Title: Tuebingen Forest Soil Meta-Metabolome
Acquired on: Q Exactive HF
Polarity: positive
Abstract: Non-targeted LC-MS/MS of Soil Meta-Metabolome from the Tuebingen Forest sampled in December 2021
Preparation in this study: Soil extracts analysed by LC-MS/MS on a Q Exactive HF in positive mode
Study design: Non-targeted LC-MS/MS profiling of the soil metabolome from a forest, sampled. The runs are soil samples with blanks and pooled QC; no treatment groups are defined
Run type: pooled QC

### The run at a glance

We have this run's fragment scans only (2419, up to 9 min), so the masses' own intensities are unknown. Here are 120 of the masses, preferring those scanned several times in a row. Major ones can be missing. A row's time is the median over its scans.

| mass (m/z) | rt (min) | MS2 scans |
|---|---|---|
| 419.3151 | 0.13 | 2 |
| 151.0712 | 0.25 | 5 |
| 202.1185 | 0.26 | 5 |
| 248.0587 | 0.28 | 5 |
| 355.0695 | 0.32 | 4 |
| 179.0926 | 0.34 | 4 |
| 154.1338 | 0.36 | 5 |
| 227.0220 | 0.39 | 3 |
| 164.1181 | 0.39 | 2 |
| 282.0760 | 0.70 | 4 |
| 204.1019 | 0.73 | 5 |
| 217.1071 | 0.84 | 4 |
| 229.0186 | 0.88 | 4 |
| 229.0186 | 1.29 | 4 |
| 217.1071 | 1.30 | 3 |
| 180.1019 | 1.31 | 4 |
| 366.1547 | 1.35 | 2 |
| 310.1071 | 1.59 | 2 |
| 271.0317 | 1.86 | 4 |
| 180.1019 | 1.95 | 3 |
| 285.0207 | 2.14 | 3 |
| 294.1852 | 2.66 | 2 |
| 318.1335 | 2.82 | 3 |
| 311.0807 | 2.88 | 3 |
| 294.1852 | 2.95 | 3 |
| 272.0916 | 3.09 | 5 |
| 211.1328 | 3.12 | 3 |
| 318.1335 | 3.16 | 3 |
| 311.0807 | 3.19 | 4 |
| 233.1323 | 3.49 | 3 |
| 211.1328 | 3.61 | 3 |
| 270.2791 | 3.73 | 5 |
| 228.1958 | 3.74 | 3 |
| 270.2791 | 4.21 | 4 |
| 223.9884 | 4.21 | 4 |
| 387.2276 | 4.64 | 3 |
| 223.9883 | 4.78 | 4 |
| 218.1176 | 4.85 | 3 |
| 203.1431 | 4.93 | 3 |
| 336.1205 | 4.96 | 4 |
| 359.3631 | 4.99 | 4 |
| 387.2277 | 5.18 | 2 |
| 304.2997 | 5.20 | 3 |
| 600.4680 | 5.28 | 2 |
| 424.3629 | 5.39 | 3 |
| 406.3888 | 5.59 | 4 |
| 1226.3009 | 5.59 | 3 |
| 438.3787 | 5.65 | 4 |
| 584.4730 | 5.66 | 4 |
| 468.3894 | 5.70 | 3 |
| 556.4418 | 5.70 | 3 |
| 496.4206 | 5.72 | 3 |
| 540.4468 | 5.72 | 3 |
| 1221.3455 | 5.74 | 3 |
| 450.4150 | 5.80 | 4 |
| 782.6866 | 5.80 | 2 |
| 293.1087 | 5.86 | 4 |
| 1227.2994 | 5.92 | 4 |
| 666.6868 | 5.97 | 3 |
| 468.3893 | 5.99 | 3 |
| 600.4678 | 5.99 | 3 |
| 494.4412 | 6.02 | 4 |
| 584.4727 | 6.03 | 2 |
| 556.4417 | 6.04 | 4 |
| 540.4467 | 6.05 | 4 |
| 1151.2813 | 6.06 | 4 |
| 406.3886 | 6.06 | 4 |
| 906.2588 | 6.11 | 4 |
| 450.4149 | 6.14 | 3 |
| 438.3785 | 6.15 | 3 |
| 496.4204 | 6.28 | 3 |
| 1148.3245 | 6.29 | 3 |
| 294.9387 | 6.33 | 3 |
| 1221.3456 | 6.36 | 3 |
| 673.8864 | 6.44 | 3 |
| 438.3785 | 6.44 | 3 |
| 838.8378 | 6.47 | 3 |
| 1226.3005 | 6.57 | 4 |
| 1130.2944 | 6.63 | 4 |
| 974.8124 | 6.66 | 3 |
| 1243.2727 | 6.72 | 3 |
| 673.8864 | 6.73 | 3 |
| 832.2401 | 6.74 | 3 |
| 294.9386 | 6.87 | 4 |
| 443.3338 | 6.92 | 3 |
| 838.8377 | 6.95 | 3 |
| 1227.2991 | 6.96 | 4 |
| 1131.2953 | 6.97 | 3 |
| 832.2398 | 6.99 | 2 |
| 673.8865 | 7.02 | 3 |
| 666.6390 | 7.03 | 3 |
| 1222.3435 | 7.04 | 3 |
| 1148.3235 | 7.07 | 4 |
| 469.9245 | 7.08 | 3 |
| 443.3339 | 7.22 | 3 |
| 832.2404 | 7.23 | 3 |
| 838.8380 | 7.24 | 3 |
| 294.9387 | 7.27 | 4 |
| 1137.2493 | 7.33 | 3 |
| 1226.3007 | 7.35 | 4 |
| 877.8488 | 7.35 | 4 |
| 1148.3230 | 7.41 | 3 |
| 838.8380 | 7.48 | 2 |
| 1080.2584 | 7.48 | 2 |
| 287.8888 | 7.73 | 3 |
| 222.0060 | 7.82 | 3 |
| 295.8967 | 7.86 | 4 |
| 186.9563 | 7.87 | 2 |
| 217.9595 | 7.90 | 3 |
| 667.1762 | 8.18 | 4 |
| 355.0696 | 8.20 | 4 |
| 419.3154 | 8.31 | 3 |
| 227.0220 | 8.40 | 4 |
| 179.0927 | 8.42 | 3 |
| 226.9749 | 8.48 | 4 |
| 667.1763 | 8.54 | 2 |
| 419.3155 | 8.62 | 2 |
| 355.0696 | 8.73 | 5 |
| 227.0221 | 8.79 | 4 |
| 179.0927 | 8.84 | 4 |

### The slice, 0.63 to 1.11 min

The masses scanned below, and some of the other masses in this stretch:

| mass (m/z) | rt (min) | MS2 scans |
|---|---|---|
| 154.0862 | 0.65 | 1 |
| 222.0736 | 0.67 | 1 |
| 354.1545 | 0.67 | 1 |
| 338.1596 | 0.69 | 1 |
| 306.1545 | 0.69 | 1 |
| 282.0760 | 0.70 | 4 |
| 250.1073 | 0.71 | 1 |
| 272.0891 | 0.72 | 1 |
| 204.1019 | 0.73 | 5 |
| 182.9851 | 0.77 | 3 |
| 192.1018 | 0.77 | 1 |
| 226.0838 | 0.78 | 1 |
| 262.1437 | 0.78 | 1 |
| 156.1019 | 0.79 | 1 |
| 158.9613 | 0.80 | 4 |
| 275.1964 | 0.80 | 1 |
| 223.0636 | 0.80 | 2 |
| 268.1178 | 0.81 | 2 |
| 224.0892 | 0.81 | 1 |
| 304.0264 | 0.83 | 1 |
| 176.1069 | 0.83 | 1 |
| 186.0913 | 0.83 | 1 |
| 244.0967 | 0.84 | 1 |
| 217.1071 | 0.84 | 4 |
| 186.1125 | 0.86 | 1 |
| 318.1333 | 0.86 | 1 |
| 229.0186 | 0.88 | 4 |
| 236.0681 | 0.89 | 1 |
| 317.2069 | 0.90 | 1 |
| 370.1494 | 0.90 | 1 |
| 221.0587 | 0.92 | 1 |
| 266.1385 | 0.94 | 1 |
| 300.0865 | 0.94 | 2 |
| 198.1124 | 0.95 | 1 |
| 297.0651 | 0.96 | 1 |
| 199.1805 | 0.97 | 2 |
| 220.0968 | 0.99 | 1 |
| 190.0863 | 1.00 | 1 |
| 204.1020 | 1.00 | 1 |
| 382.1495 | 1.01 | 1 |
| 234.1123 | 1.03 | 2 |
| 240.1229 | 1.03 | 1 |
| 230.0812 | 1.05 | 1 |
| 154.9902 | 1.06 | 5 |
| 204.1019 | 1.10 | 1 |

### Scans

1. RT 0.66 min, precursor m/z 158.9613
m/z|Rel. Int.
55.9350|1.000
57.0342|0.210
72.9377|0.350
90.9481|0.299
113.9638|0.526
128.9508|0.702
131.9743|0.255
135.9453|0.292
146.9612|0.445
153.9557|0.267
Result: Reads as salt cluster ion. Confidence 0.80.

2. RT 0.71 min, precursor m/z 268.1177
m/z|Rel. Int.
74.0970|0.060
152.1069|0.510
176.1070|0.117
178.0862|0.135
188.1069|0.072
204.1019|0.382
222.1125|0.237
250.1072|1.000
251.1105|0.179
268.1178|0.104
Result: C13H18NO5+; most likely C13H17NO5 as [M+H]+. No structure assigned. Confidence 0.88.
Peak assignments:
- 268.1178 C13H18NO5+ (precursor)
- 250.1072 C13H16NO4+
- 222.1125 C12H16NO3+
- 204.1019 C12H14NO2+
- 188.1069 C12H14NO+
- 178.0862 C10H12NO2+
- 176.1070 C11H14NO+
- 152.1069 C9H14NO+
- 74.0970 C4H12N+

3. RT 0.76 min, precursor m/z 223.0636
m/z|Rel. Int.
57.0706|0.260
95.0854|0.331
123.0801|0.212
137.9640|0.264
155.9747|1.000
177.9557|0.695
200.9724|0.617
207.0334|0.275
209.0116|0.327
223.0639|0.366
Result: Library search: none. No confident formula. By mass alone: 95.0854 C7H11+.

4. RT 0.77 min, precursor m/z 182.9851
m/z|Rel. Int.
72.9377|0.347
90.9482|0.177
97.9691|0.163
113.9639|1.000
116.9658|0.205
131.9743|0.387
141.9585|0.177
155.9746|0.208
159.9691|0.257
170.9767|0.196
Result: Reads as inorganic or metal-containing ion. Confidence 0.80.

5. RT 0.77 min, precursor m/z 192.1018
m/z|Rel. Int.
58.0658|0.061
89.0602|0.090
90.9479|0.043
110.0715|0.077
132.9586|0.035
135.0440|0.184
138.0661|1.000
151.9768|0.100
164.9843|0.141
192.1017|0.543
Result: Tentative composition C11H14NO2+. This spectrum alone may not be enough to confirm it.

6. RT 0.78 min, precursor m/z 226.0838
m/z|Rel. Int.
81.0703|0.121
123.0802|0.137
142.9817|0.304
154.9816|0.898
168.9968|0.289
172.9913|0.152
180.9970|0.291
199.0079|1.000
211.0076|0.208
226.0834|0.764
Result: Tentative composition C12H13NNaO2+. This ion alone may not settle the call. Much of the strong signal is not assigned to this ion.

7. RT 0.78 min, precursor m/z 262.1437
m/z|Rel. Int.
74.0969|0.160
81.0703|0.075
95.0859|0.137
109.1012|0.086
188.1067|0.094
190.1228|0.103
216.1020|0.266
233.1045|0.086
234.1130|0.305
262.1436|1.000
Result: C15H20NO3+; most likely C15H19NO3 as [M+H]+. No structure assigned. Confidence 0.89.
Peak assignments:
- 262.1436 C15H20NO3+ (precursor)
- 234.1130 C13H16NO3+
- 233.1045 C13H15NO3+•
- 216.1020 C13H14NO2+
- 190.1228 C12H16NO+
- 188.1067 C12H14NO+
- 109.1012 C8H13+
- 95.0859 C7H11+
- 81.0703 C6H9+
- 74.0969 C4H12N+
Ranked candidates for C15H19NO3 [M+H]+:
- ethyl 1-ethyl-5-methoxy-2-methyl-1H-indole-3-carboxylate, CCOC(=O)c1c(C)n(CC)c2ccc(OC)cc12: 0.10
- ethyl 1-ethyl-5-hydroxy-2,6-dimethylindole-3-carboxylate, CCOC(=O)c1c(C)n(CC)c2cc(C)c(O)cc12: 0.05
- ethyl 5-hydroxy-2-methyl-1-propylindole-3-carboxylate, CCCn1c(C)c(C(=O)OCC)c2cc(O)ccc21: 0.03
- other: 0.82

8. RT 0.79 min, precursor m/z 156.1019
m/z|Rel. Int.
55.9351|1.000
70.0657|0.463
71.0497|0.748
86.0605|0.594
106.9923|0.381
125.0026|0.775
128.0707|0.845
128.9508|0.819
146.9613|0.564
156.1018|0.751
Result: Tentative composition C8H14NO2+. Much of the strong signal is not assigned to this ion.

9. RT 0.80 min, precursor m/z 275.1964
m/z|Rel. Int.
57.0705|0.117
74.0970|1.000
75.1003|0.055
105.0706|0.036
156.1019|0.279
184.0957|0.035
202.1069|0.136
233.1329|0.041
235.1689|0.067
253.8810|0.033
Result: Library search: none. Formula candidates: C13H27N2O4+ 0.39. By mass alone: 156.1019 C8H14NO2+, 74.0970 C4H12N+.

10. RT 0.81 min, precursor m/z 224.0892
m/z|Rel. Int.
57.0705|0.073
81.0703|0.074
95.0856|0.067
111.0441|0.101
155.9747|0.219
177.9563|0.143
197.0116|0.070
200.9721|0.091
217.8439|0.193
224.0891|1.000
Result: Tentative composition C9H15NNaO4+. This ion alone may not settle the call. Confidence 0.71.
Peak assignments:
- 224.0891 C9H15NNaO4+ (precursor)
- 111.0441 C6H7O2+
- 95.0856 C7H11+
- 81.0703 C6H9+
- 57.0705 C4H9+

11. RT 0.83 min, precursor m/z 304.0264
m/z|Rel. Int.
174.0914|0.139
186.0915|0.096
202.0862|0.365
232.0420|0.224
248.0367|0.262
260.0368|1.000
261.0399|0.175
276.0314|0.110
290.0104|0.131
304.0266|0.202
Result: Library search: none. No confident formula. Losses from the precursor: CO to 276.0314, CO2 to 260.0368.

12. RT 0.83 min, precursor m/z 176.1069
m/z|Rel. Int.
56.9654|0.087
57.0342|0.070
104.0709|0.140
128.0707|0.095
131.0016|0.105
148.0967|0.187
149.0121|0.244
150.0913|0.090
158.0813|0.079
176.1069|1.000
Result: Tentative composition C11H14NO+.

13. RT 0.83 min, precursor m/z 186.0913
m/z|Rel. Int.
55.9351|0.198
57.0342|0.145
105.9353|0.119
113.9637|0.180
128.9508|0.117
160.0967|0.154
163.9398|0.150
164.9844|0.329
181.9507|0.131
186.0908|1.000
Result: Tentative composition C12H12NO+. This ion alone may not settle the call.

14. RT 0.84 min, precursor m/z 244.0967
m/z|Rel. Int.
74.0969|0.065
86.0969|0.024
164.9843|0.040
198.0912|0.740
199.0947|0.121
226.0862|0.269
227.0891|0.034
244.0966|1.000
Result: C14H14NO3+; most likely C14H13NO3 as [M+H]+. No structure assigned. Confidence 0.95.
Peak assignments:
- 244.0966 C14H14NO3+ (precursor)
- 226.0862 C14H12NO2+
- 198.0912 C13H12NO+

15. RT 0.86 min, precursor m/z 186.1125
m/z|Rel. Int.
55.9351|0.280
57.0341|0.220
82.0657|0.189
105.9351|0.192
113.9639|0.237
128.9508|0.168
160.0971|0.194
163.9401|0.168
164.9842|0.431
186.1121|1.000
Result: Tentative composition C9H16NO3+. This spectrum alone may not be enough to confirm it.

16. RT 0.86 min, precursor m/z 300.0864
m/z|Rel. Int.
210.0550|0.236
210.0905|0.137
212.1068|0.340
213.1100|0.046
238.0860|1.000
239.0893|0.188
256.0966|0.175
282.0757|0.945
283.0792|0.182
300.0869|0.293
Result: C16H14NO5+; most likely C16H13NO5 as [M+H]+. No structure assigned. Confidence 0.91.
Peak assignments:
- 300.0869 C16H14NO5+ (precursor)
- 256.0966 C15H14NO3+
- 238.0860 C15H12NO2+
- 212.1068 C14H14NO+
- 210.0550 C13H8NO2+

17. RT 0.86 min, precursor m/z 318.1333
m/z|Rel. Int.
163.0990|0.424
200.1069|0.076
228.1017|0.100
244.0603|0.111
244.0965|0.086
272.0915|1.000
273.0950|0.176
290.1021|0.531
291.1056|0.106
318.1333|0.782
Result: C17H20NO5+; most likely C17H19NO5 as [M+H]+. No structure assigned. Confidence 0.85.
Peak assignments:
- 318.1333 C17H20NO5+ (precursor)
- 272.0915 C15H14NO4+
- 244.0603 C13H10NO4+
- 228.1017 C14H14NO2+
- 200.1069 C13H14NO+
- 163.0990 C10H13NO+•

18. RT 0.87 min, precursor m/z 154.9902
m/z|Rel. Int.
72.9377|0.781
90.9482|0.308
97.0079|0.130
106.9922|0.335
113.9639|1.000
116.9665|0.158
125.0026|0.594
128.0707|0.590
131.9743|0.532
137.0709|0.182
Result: Likely iron adduct ion: FeC4H7N2O+. Confidence 0.90.

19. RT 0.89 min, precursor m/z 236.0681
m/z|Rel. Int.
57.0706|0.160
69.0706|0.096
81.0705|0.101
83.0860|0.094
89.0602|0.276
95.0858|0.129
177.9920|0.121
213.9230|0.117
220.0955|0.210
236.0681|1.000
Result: Tentative composition C10H15KNO3+. This ion alone may not settle the call. Confidence 0.86.
Peak assignments:
- 236.0681 C10H15KNO3+ (precursor)
- 95.0858 C7H11+
- 89.0602 C4H9O2+
- 83.0860 C6H11+
- 81.0705 C6H9+
- 69.0706 C5H9+
- 57.0706 C4H9+

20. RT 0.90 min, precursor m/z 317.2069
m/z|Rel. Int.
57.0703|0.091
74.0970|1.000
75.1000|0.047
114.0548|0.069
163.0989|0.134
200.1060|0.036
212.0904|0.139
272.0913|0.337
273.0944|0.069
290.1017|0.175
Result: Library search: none. No confident formula. By mass alone: 114.0548 C5H8NO2+, 74.0970 C4H12N+, 57.0703 C4H9+.

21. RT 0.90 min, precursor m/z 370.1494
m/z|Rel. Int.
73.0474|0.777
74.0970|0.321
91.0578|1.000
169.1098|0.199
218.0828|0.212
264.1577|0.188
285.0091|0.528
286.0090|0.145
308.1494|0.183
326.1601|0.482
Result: Tentative composition C17H24NO8+. This spectrum alone may not be enough to confirm it. Much of the strong signal is not assigned to this ion.

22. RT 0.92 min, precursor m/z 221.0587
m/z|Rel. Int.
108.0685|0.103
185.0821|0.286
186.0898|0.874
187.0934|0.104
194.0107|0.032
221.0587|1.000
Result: C10H10ClN4+; most likely C10H9ClN4 as [M+H]+. No structure assigned. Confidence 0.89.
Peak assignments:
- 221.0587 C10H10ClN4+ (precursor)
- 186.0898 C10H10N4+•
- 185.0821 C10H9N4+
- 108.0685 C6H8N2+•
Ranked candidates for C10H9ClN4 [M+H]+:
- 4-N-(5-chloropyrimidin-2-yl)benzene-1,4-diamine, Nc1ccc(Nc2ncc(Cl)cn2)cc1: 0.27
- Nc1ccc(Nc2nccc(Cl)n2)cc1 (in silico): 0.12
- 4-N-(6-chloropyridazin-3-yl)benzene-1,4-diamine, Nc1ccc(Nc2ccc(Cl)nn2)cc1: 0.03
- other: 0.58

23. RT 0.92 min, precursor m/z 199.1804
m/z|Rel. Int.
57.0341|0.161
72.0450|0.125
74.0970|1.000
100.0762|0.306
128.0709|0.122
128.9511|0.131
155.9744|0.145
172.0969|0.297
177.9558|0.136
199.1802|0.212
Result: Tentative composition C11H23N2O+. Confidence 0.60.
Peak assignments:
- 199.1802 C11H23N2O+ (precursor)
- 100.0762 C5H10NO+
- 74.0970 C4H12N+
- 72.0450 C3H6NO+
- 57.0341 C3H5O+
Ranked candidates for C11H22N2O [M+H]+:
- 3-cyclohexyl-1,1-diethylurea, CCN(CC)C(=O)NC1CCCCC1: 0.10
- other: 0.90

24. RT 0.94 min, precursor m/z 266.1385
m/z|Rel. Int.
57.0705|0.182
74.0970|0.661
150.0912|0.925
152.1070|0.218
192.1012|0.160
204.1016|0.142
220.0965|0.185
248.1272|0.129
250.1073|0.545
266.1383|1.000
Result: Tentative composition C14H20NO4+. Confidence 0.84.
Peak assignments:
- 266.1383 C14H20NO4+ (precursor)
- 250.1073 C13H16NO4+
- 220.0965 C12H14NO3+
- 204.1016 C12H14NO2+
- 152.1070 C9H14NO+
- 150.0912 C9H12NO+
- 74.0970 C4H12N+
- 57.0705 C4H9+

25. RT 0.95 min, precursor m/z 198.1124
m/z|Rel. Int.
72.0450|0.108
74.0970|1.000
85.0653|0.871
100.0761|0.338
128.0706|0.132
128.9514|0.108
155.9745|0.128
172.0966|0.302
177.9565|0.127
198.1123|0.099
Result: C10H16NO3+; most likely C10H15NO3 as [M+H]+. No structure assigned. Confidence 0.77.
Peak assignments:
- 198.1123 C10H16NO3+ (precursor)
- 172.0966 C8H14NO3+
- 128.0706 C6H10NO2+
- 100.0761 C5H10NO+
- 85.0653 C5H9O+
- 74.0970 C4H12N+
- 72.0450 C3H6NO+

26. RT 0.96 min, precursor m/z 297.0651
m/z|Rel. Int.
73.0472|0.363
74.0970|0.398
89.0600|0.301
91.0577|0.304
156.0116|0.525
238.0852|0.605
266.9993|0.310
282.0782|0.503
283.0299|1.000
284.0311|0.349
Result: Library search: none. No confident formula. By mass alone: 89.0600 C4H9O2+, 74.0970 C4H12N+.

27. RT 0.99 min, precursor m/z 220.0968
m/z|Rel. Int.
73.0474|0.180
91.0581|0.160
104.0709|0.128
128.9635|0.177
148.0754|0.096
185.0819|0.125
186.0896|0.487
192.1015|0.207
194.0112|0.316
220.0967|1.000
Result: Tentative composition C12H14NO3+.

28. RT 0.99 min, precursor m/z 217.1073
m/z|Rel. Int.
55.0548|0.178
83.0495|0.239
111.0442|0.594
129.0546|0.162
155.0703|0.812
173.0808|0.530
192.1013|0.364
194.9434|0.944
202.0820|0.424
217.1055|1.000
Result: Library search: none. No confident formula. Losses from the precursor: C6H10O5 to 55.0548. By mass alone: 155.0703 C8H11O3+, 129.0546 C6H9O3+, 111.0442 C6H7O2+, 83.0495 C5H7O+, 55.0548 C4H7+.

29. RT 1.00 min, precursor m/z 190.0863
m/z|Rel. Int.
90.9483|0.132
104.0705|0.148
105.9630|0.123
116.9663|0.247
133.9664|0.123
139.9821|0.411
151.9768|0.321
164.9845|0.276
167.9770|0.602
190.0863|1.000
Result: Tentative composition C11H12NO2+. Much of the strong signal is not assigned to this ion.

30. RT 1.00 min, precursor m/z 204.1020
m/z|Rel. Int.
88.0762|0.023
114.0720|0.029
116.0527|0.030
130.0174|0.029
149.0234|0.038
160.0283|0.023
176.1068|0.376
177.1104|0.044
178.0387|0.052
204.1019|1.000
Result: Tentative composition C12H14NO2+. Confidence 0.83.
Peak assignments:
- 204.1019 C12H14NO2+ (precursor)
- 176.1068 C11H14NO+
- 88.0762 C4H10NO+

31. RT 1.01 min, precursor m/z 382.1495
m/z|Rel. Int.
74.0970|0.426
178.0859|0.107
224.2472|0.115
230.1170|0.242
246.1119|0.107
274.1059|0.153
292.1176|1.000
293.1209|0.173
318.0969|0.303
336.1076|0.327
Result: Tentative composition C18H24NO8+.

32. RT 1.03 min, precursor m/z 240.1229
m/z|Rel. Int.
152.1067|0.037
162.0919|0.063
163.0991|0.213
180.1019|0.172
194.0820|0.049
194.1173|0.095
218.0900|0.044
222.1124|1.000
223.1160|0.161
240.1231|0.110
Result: C12H18NO4+; most likely C12H17NO4 as [M+H]+. No structure assigned. Confidence 0.92.
Peak assignments:
- 240.1231 C12H18NO4+ (precursor)
- 222.1124 C12H16NO3+
- 194.1173 C11H16NO2+
- 194.0820 C10H12NO3+
- 180.1019 C10H14NO2+
- 163.0991 C10H13NO+•
- 162.0919 C10H12NO+

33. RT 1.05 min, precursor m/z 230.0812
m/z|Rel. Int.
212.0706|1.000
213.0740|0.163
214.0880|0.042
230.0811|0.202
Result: Tentative composition C13H12NO3+. This spectrum alone may not be enough to confirm it. Confidence 0.83.
Peak assignments:
- 230.0811 C13H12NO3+ (precursor)
- 212.0706 C13H10NO2+
Ranked candidates for C13H11NO3 [M+H]+:
- 5-anilino-2-hydroxybenzoic acid, O=C(O)c1cc(Nc2ccccc2)ccc1O: 0.11
- 6-hydroxy-7a-pyridin-2-yl-6,7-dihydro-1-benzofuran-2-one, O=C1C=C2C=CC(O)CC2(c2ccccn2)O1: 0.04
- other: 0.85

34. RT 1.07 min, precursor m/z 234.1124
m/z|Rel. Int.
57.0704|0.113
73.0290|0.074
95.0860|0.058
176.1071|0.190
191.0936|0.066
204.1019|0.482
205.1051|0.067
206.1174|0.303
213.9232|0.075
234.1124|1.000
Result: C13H16NO3+; most likely C13H15NO3 as [M+H]+. No structure assigned. Confidence 0.84.
Peak assignments:
- 234.1124 C13H16NO3+ (precursor)
- 206.1174 C12H16NO2+
- 204.1019 C12H14NO2+
- 176.1071 C11H14NO+
- 95.0860 C7H11+
- 73.0290 C3H5O2+
- 57.0704 C4H9+

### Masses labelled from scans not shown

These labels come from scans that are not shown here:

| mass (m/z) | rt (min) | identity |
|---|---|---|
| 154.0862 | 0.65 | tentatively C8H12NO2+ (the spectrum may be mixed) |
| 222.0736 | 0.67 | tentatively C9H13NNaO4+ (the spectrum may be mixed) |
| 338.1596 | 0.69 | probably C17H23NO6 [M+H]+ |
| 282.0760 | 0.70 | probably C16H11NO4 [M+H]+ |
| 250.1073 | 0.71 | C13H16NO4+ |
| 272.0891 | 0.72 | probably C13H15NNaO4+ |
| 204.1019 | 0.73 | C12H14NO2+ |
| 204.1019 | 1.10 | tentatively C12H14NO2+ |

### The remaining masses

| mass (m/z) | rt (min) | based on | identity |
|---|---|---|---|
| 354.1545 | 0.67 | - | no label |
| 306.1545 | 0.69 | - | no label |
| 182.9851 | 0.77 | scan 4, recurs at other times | probably an inorganic or metal-containing ion (perhaps background, or a peak's tail) |
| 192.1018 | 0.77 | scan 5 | tentatively C11H14NO2+ |
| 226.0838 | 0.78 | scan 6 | tentatively C12H13NNaO2+ (the spectrum may be mixed) |
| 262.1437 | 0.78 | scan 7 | probably C15H19NO3 [M+H]+ |
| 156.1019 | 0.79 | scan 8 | tentatively C8H14NO2+ (the spectrum may be mixed) |
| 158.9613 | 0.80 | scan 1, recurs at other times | probably a salt cluster ion (perhaps background, or a peak's tail) |
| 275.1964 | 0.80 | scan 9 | no label |
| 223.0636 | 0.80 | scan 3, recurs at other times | no label (perhaps background, or a peak's tail) |
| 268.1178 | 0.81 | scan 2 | probably C13H17NO5 [M+H]+ |
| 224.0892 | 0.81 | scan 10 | tentatively C9H15NNaO4+ |
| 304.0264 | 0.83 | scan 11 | no label |
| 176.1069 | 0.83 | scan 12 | tentatively C11H14NO+ |
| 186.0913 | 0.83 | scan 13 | tentatively C12H12NO+ |
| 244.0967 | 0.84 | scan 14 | probably C14H13NO3 [M+H]+ |
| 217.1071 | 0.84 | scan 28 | no label |
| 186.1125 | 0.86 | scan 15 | tentatively C9H16NO3+ |
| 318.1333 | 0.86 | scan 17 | probably C17H19NO5 [M+H]+ |
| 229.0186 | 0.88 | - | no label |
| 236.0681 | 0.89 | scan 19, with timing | probably [M+K]+ of the molecule that gives 198.1124 (C10H15NO3) |
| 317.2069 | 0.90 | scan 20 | no label |
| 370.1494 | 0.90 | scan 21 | tentatively C17H24NO8+ (the spectrum may be mixed) |
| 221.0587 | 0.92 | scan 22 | probably C10H9ClN4 [M+H]+ |
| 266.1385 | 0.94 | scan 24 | tentatively C14H20NO4+ |
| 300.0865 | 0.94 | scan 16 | probably C16H13NO5 [M+H]+ |
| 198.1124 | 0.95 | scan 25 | probably C10H15NO3 [M+H]+ |
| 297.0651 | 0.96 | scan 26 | no label |
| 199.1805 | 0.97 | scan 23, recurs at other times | tentatively C11H23N2O+ (perhaps background, or a peak's tail) |
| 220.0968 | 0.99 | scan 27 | tentatively C12H14NO3+ |
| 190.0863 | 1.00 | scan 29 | tentatively C11H12NO2+ (the spectrum may be mixed) |
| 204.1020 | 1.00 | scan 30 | tentatively C12H14NO2+ |
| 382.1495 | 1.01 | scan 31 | tentatively C18H24NO8+ |
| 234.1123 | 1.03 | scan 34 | probably C13H15NO3 [M+H]+ |
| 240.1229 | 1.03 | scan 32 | probably C12H17NO4 [M+H]+ |
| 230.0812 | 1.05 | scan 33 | tentatively C13H12NO3+ |
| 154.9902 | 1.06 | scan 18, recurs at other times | probably an iron adduct ion (perhaps background, or a peak's tail) |

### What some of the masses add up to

- At 0.95 min, 2 masses probably come from one molecule, C10H15NO3: 198.1124 [M+H]+ and 236.0681 [M+K]+.